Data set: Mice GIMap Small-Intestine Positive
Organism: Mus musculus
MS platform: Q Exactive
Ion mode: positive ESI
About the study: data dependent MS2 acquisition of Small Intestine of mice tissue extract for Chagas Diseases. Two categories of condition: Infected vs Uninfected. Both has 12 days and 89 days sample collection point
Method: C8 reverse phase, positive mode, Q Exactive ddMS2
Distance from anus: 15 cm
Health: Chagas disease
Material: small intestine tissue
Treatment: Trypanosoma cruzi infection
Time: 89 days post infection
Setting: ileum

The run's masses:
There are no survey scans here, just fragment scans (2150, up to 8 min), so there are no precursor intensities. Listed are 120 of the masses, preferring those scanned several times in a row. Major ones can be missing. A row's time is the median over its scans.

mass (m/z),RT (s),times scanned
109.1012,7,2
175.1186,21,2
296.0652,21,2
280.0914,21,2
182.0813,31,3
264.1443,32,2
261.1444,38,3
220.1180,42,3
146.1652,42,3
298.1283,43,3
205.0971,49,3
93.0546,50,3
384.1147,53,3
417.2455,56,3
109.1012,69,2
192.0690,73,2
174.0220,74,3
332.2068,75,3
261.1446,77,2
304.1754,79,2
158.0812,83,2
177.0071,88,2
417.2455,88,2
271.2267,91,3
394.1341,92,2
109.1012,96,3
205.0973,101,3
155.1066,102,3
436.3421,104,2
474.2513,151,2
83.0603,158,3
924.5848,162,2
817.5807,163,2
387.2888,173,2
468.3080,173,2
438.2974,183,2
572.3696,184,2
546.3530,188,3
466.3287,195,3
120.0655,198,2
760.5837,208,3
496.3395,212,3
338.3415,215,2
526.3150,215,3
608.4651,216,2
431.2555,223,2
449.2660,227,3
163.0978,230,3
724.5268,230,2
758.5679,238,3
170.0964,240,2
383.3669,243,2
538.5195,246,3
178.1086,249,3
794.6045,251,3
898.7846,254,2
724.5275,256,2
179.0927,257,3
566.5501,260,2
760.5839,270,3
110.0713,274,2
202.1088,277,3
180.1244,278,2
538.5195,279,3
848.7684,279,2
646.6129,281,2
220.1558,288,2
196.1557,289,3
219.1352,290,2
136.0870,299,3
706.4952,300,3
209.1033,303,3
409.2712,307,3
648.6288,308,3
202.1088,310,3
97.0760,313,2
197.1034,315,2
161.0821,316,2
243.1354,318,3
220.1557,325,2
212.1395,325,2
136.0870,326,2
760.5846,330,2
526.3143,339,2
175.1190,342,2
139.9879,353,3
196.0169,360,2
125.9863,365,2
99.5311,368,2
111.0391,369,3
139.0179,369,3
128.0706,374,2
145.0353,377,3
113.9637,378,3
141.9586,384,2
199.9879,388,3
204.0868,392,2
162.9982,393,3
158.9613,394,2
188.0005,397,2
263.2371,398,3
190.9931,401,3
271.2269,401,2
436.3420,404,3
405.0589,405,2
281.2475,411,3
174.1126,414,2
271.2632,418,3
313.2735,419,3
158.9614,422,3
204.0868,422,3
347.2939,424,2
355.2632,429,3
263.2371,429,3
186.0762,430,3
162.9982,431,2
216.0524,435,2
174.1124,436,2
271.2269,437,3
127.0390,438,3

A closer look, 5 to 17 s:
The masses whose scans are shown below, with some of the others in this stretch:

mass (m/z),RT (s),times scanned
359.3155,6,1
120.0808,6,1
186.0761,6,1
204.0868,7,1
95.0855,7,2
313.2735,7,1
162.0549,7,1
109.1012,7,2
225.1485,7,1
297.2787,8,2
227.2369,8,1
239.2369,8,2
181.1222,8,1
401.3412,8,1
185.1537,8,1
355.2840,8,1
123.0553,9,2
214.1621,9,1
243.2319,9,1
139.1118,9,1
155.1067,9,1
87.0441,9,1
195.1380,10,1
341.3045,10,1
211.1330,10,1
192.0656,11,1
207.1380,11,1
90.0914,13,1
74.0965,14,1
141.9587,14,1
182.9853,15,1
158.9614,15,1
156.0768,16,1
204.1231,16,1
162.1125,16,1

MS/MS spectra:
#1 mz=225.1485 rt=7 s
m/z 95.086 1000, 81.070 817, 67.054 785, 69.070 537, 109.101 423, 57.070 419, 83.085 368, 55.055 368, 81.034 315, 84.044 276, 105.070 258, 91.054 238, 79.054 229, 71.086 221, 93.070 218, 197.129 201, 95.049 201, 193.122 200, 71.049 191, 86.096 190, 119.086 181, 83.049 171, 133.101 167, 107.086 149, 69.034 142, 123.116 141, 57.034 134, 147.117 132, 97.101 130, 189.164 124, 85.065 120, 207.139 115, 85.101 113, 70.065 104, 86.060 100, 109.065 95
Losses from the precursor: H2O to 207.139, CH4O to 193.122. Low-mass fragments fit 147.117 C11H15+, 133.101 C10H13+, 123.116 C9H15+, 119.086 C9H11+, 109.101 C8H13+, 109.065 C7H9O+, 107.086 C8H11+, 105.070 C8H9+, 97.101 C7H13+, 95.086 C7H11+, 95.049 C6H7O+, 93.070 C7H9+, 91.054 C7H7+, 86.096 C5H12N+, 85.101 C6H13+, 85.065 C5H9O+, 83.085 C6H11+, 83.049 C5H7O+, 81.070 C6H9+, 81.034 C5H5O+, 79.054 C6H7+, 71.086 C5H11+, 71.049 C4H7O+, 69.070 C5H9+, 69.034 C4H5O+, 67.054 C5H7+, 57.070 C4H9+, 57.034 C3H5O+, 55.055 C4H7+.

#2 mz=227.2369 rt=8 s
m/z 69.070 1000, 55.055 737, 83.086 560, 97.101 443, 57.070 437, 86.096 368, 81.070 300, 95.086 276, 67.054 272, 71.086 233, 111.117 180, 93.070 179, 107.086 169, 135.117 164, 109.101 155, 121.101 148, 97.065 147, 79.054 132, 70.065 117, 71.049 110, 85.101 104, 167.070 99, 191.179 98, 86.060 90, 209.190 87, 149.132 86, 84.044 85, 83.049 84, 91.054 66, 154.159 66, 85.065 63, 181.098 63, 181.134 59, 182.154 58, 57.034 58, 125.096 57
Low-mass fragments fit 154.159 C10H20N+, 111.117 C8H15+, 97.101 C7H13+, 85.101 C6H13+, 85.065 C5H9O+, 83.086 C6H11+, 71.086 C5H11+, 71.049 C4H7O+, 69.070 C5H9+, 57.070 C4H9+, 57.034 C3H5O+, 55.055 C4H7+.

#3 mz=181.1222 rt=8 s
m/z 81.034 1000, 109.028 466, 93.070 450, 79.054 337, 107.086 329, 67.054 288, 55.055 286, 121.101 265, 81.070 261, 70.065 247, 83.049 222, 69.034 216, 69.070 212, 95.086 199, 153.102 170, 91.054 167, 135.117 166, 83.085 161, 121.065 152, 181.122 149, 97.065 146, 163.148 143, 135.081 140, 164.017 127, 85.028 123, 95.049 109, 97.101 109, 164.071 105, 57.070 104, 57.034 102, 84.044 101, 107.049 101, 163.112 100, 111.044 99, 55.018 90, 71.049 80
Losses from the precursor: CH2O2 to 135.117, C2H6O to 135.081, C2H4O2 to 121.101. Low-mass fragments fit 163.112 C11H15O+, 153.102 C8H13N2O+, 135.117 C10H15+, 135.081 C9H11O+, 121.101 C9H13+, 121.065 C8H9O+, 111.044 C6H7O2+, 109.028 C6H5O2+, 107.086 C8H11+, 107.049 C7H7O+, 97.101 C7H13+, 97.065 C6H9O+, 95.086 C7H11+, 95.049 C6H7O+, 93.070 C7H9+, 91.054 C7H7+, 85.028 C4H5O2+, 83.085 C6H11+, 83.049 C5H7O+, 81.070 C6H9+, 81.034 C5H5O+, 79.054 C6H7+, 71.049 C4H7O+, 69.070 C5H9+, 69.034 C4H5O+, 67.054 C5H7+, 57.070 C4H9+, 57.034 C3H5O+, 55.055 C4H7+, 55.018 C3H3O+.

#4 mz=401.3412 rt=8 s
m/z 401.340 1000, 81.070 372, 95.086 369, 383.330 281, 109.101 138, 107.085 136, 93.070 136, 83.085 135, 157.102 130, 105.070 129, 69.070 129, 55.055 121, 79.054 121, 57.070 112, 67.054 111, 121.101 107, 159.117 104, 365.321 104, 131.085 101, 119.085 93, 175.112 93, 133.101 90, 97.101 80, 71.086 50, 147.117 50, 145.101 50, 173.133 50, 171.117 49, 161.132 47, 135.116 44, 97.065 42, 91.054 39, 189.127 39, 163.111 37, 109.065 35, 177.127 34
[M+H]+ of C27H44O2; a weak lead is 7-Oxocholesterol, CC(C)CCCC(C)C1CCC2C3C(=O)C=C4CC(O)CCC4(C)C3CCC12C or something close to it. Estimated probability 0.61. Likely class: Steroids and steroid derivatives.
Peak assignments: 401.340: C27H45O2+ precursor; 383.330: C27H43O+ loss of H2O; 365.321: C27H41+ loss of 2 H2O; 189.127: C13H17O+; 177.127: C12H17O+; 175.112: C12H15O+; 173.133: C13H17+; 171.117: C13H15+; 163.111: C11H15O+; 161.132: C12H17+; 159.117: C12H15+; 157.102: C12H13+; 147.117: C11H15+; 145.101: C11H13+; 135.116: C10H15+; 133.101: C10H13+; 131.085: C10H11+; 121.101: C9H13+; 119.085: C9H11+; 109.101: C8H13+; 109.065: C7H9O+; 107.085: C8H11+; 105.070: C8H9+; 97.101: C7H13+; 97.065: C6H9O+; 95.086: C7H11+; 93.070: C7H9+; 91.054: C7H7+; 83.085: C6H11+; 81.070: C6H9+; 79.054: C6H7+; 71.086: C5H11+; 69.070: C5H9+; 67.054: C5H7+; 57.070: C4H9+; 55.055: C4H7+

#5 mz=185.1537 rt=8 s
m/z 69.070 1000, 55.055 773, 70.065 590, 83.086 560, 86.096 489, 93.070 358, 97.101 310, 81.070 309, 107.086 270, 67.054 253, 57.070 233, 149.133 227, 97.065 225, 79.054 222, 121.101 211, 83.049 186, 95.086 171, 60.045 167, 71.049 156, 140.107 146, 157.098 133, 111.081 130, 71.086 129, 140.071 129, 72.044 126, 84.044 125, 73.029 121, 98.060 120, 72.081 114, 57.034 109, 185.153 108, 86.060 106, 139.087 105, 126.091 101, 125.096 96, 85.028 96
Losses from the precursor: 2 H2O to 149.133. Low-mass fragments fit 140.107 C8H14NO+, 126.091 C7H12NO+, 125.096 C8H13O+, 111.081 C7H11O+, 97.101 C7H13+, 97.065 C6H9O+, 95.086 C7H11+, 85.028 C4H5O2+, 83.086 C6H11+, 83.049 C5H7O+, 81.070 C6H9+, 73.029 C3H5O2+, 71.086 C5H11+, 71.049 C4H7O+, 69.070 C5H9+, 67.054 C5H7+, 57.070 C4H9+, 57.034 C3H5O+, 55.055 C4H7+.

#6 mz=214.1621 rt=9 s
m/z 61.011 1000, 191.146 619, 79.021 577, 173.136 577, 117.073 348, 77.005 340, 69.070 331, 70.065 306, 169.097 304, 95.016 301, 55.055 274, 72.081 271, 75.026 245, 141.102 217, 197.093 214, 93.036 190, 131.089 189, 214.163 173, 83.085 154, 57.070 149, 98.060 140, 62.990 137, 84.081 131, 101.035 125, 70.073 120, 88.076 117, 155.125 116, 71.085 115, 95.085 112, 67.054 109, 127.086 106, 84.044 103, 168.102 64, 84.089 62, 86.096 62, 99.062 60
Tentative composition C12H24NS+. The call may need more than this one scan. Estimated probability 0.67.
Peak assignments: 214.163: C12H24NS+ precursor; 173.136: C10H21S+ loss of C2H3N; 131.089: C7H15S+ loss of C5H9N; 117.073: C6H13S+ loss of C6H11N; 95.085: C7H11+; 86.096: C5H12N+; 84.081: C5H10N+; 83.085: C6H11+; 75.026: C3H7S+; 72.081: C4H10N+; 71.085: C5H11+; 70.065: C4H8N+; 69.070: C5H9+; 67.054: C5H7+; 61.011: C2H5S+; 57.070: C4H9+; 55.055: C4H7+

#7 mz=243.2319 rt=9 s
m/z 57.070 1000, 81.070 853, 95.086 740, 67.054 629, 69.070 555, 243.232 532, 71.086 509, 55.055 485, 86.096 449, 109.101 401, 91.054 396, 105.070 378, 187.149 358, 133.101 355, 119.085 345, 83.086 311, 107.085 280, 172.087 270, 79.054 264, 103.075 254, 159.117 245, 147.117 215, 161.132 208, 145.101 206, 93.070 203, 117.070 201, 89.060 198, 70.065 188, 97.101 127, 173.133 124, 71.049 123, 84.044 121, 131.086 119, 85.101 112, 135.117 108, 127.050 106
Low-mass fragments fit 103.075 C5H11O2+, 97.101 C7H13+, 89.060 C4H9O2+, 85.101 C6H13+, 83.086 C6H11+, 71.086 C5H11+, 71.049 C4H7O+, 69.070 C5H9+, 57.070 C4H9+, 55.055 C4H7+.

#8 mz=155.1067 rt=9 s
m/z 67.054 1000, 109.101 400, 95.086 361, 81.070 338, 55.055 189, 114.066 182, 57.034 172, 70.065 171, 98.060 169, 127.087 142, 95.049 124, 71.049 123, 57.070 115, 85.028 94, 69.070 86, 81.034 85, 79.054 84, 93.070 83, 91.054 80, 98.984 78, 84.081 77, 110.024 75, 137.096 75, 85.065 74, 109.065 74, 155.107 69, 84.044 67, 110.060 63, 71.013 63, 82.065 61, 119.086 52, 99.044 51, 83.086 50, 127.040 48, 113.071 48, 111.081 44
Losses from the precursor: CH2O2 to 109.101, C2H4O2 to 95.086. Low-mass fragments fit 137.096 C9H13O+, 127.087 C6H11N2O+, 114.066 C4H8N3O+, 110.060 C6H8NO+, 109.101 C8H13+, 109.065 C7H9O+, 99.044 C5H7O2+, 98.060 C5H8NO+, 95.086 C7H11+, 95.049 C6H7O+, 93.070 C7H9+, 85.065 C5H9O+, 85.028 C4H5O2+, 84.081 C5H10N+, 84.044 C4H6NO+, 83.086 C6H11+, 82.065 C5H8N+, 81.070 C6H9+, 81.034 C5H5O+, 79.054 C6H7+, 71.049 C4H7O+, 71.013 C3H3O2+, 69.070 C5H9+, 67.054 C5H7+, 57.070 C4H9+, 57.034 C3H5O+, 55.055 C4H7+.

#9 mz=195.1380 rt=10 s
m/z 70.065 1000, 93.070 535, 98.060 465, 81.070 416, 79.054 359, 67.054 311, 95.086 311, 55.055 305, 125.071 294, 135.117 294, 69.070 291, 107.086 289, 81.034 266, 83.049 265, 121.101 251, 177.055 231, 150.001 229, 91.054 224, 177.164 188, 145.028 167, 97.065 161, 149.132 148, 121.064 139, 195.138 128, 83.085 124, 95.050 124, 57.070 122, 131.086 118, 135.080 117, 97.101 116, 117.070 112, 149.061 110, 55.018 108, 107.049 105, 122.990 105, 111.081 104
Losses from the precursor: CH2O2 to 149.132, C2H4O2 to 135.117. Low-mass fragments fit 149.132 C11H17+, 135.117 C10H15+, 135.080 C9H11O+, 125.071 C6H9N2O+, 121.101 C9H13+, 121.064 C8H9O+, 111.081 C7H11O+, 107.086 C8H11+, 107.049 C7H7O+, 97.101 C7H13+, 97.065 C6H9O+, 95.086 C7H11+, 95.050 C6H7O+, 93.070 C7H9+, 91.054 C7H7+, 83.085 C6H11+, 83.049 C5H7O+, 81.070 C6H9+, 81.034 C5H5O+, 79.054 C6H7+, 69.070 C5H9+, 67.054 C5H7+, 57.070 C4H9+, 55.055 C4H7+, 55.018 C3H3O+.

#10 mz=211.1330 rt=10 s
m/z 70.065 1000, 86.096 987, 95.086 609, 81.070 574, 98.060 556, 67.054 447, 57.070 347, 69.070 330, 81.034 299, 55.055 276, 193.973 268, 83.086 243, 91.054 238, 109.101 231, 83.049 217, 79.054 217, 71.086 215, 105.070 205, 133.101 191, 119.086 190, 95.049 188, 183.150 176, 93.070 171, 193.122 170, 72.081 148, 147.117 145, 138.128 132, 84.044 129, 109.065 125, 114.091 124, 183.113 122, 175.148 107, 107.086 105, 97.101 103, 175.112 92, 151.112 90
Losses from the precursor: H2O to 193.122, CH2O2 + H2O to 147.117. Low-mass fragments fit 151.112 C10H15O+, 147.117 C11H15+, 138.128 C9H16N+, 133.101 C10H13+, 119.086 C9H11+, 109.101 C8H13+, 109.065 C7H9O+, 107.086 C8H11+, 105.070 C8H9+, 97.101 C7H13+, 95.086 C7H11+, 95.049 C6H7O+, 93.070 C7H9+, 91.054 C7H7+, 86.096 C5H12N+, 83.086 C6H11+, 83.049 C5H7O+, 81.070 C6H9+, 81.034 C5H5O+, 79.054 C6H7+, 72.081 C4H10N+, 71.086 C5H11+, 69.070 C5H9+, 67.054 C5H7+, 57.070 C4H9+, 55.055 C4H7+.

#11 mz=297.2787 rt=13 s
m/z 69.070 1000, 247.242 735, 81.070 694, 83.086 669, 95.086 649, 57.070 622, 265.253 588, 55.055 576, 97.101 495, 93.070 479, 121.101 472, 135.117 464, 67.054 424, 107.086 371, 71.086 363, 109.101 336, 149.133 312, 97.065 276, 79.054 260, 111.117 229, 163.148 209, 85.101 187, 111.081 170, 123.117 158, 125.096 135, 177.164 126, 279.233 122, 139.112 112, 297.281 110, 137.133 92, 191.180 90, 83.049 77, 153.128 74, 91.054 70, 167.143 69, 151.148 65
A weak lead: FA 18:1 methyl ester, C19H36O2, [M+H]+. Estimated probability 0.65.
Peak assignments: 297.281: C19H37O2+ precursor; 265.253: C18H33O+ loss of CH4O; 247.242: C18H31+; 167.143: C11H19O+; 163.148: C12H19+; 153.128: C10H17O+; 151.148: C11H19+; 149.133: C11H17+; 139.112: C9H15O+; 137.133: C10H17+; 135.117: C10H15+; 125.096: C8H13O+; 123.117: C9H15+; 121.101: C9H13+; 111.117: C8H15+; 111.081: C7H11O+; 109.101: C8H13+; 107.086: C8H11+; 97.101: C7H13+; 97.065: C6H9O+; 95.086: C7H11+; 93.070: C7H9+; 91.054: C7H7+; 85.101: C6H13+; 83.086: C6H11+; 83.049: C5H7O+; 81.070: C6H9+; 79.054: C6H7+; 71.086: C5H11+; 69.070: C5H9+; 67.054: C5H7+; 57.070: C4H9+; 55.055: C4H7+

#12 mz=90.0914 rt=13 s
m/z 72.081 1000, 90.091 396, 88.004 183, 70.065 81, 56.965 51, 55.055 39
Likely Dimethylethanolamine, CN(C)CCO (C4H11NO, [M+H]+). Estimated probability 0.74. Likely class: Organonitrogen compounds.
Peak assignments: 90.091: C4H12NO+ precursor; 72.081: C4H10N+ loss of H2O
Candidates for C4H11NO [M+H]+, with the chance of each: Dimethylethanolamine, CN(C)CCO, p=0.74; 1-(dimethylamino)ethanol, CC(O)N(C)C, p=0.04; 1-(methylamino)propan-2-ol, CNCC(C)O, p=0.03; none of these, p=0.19

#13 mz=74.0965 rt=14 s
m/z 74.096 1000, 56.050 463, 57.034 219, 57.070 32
Tentative composition C4H12N+.

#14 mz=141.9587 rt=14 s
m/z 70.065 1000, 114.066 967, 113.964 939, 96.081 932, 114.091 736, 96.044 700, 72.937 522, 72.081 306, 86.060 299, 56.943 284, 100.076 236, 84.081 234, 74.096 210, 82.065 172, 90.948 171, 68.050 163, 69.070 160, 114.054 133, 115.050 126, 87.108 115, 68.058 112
Probably not a sample metabolite as such: iron adduct ion, FeC3H4NO2+. A better scan would help confirm this. Estimated probability 0.95.

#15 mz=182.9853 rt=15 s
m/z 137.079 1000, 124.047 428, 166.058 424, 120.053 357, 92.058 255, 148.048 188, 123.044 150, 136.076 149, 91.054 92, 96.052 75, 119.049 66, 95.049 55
Reads as inorganic or metal-containing ion. A better scan would help confirm this. Estimated probability 0.78.

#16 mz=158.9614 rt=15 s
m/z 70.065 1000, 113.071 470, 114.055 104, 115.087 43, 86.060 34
Reads as salt cluster ion. A better scan would help confirm this. Estimated probability 0.95.

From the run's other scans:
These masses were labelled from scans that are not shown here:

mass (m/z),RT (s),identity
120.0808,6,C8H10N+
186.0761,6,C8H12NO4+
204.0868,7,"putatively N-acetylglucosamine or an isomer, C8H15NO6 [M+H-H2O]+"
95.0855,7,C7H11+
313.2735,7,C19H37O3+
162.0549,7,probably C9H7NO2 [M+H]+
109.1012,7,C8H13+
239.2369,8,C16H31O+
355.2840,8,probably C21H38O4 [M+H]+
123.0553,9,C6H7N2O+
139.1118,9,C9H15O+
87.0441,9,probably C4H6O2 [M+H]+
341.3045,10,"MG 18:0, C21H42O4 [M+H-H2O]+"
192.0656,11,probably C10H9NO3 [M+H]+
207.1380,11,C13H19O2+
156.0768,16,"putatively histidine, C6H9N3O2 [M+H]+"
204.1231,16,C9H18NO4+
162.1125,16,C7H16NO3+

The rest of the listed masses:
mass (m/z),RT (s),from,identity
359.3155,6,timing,probably [M+H]+ of the molecule that gives 341.3045 (MG 18:0)
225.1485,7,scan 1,unknown
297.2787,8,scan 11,"tentatively FA 18:1 methyl ester, C19H36O2 [M+H]+"
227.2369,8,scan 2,unknown
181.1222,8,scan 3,unknown
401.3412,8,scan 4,"tentatively 7-Oxocholesterol or an isomer, C27H44O2 [M+H]+"
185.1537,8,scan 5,unknown
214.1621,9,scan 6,tentatively C12H24NS+
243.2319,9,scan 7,unknown
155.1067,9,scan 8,unknown
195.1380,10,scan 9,unknown
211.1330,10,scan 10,unknown
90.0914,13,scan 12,"likely Dimethylethanolamine, C4H11NO [M+H]+"
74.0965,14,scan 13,tentatively C4H12N+
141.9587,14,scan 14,probably an iron adduct ion
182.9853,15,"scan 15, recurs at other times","probably an inorganic or metal-containing ion (perhaps background, or a peak's tail)"
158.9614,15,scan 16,probably a salt cluster ion

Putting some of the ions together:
- At 10 s, 2 masses probably come from one molecule, MG 18:0 (C21H42O4): 341.3045 [M+H-H2O]+ and 359.3155 [M+H]+.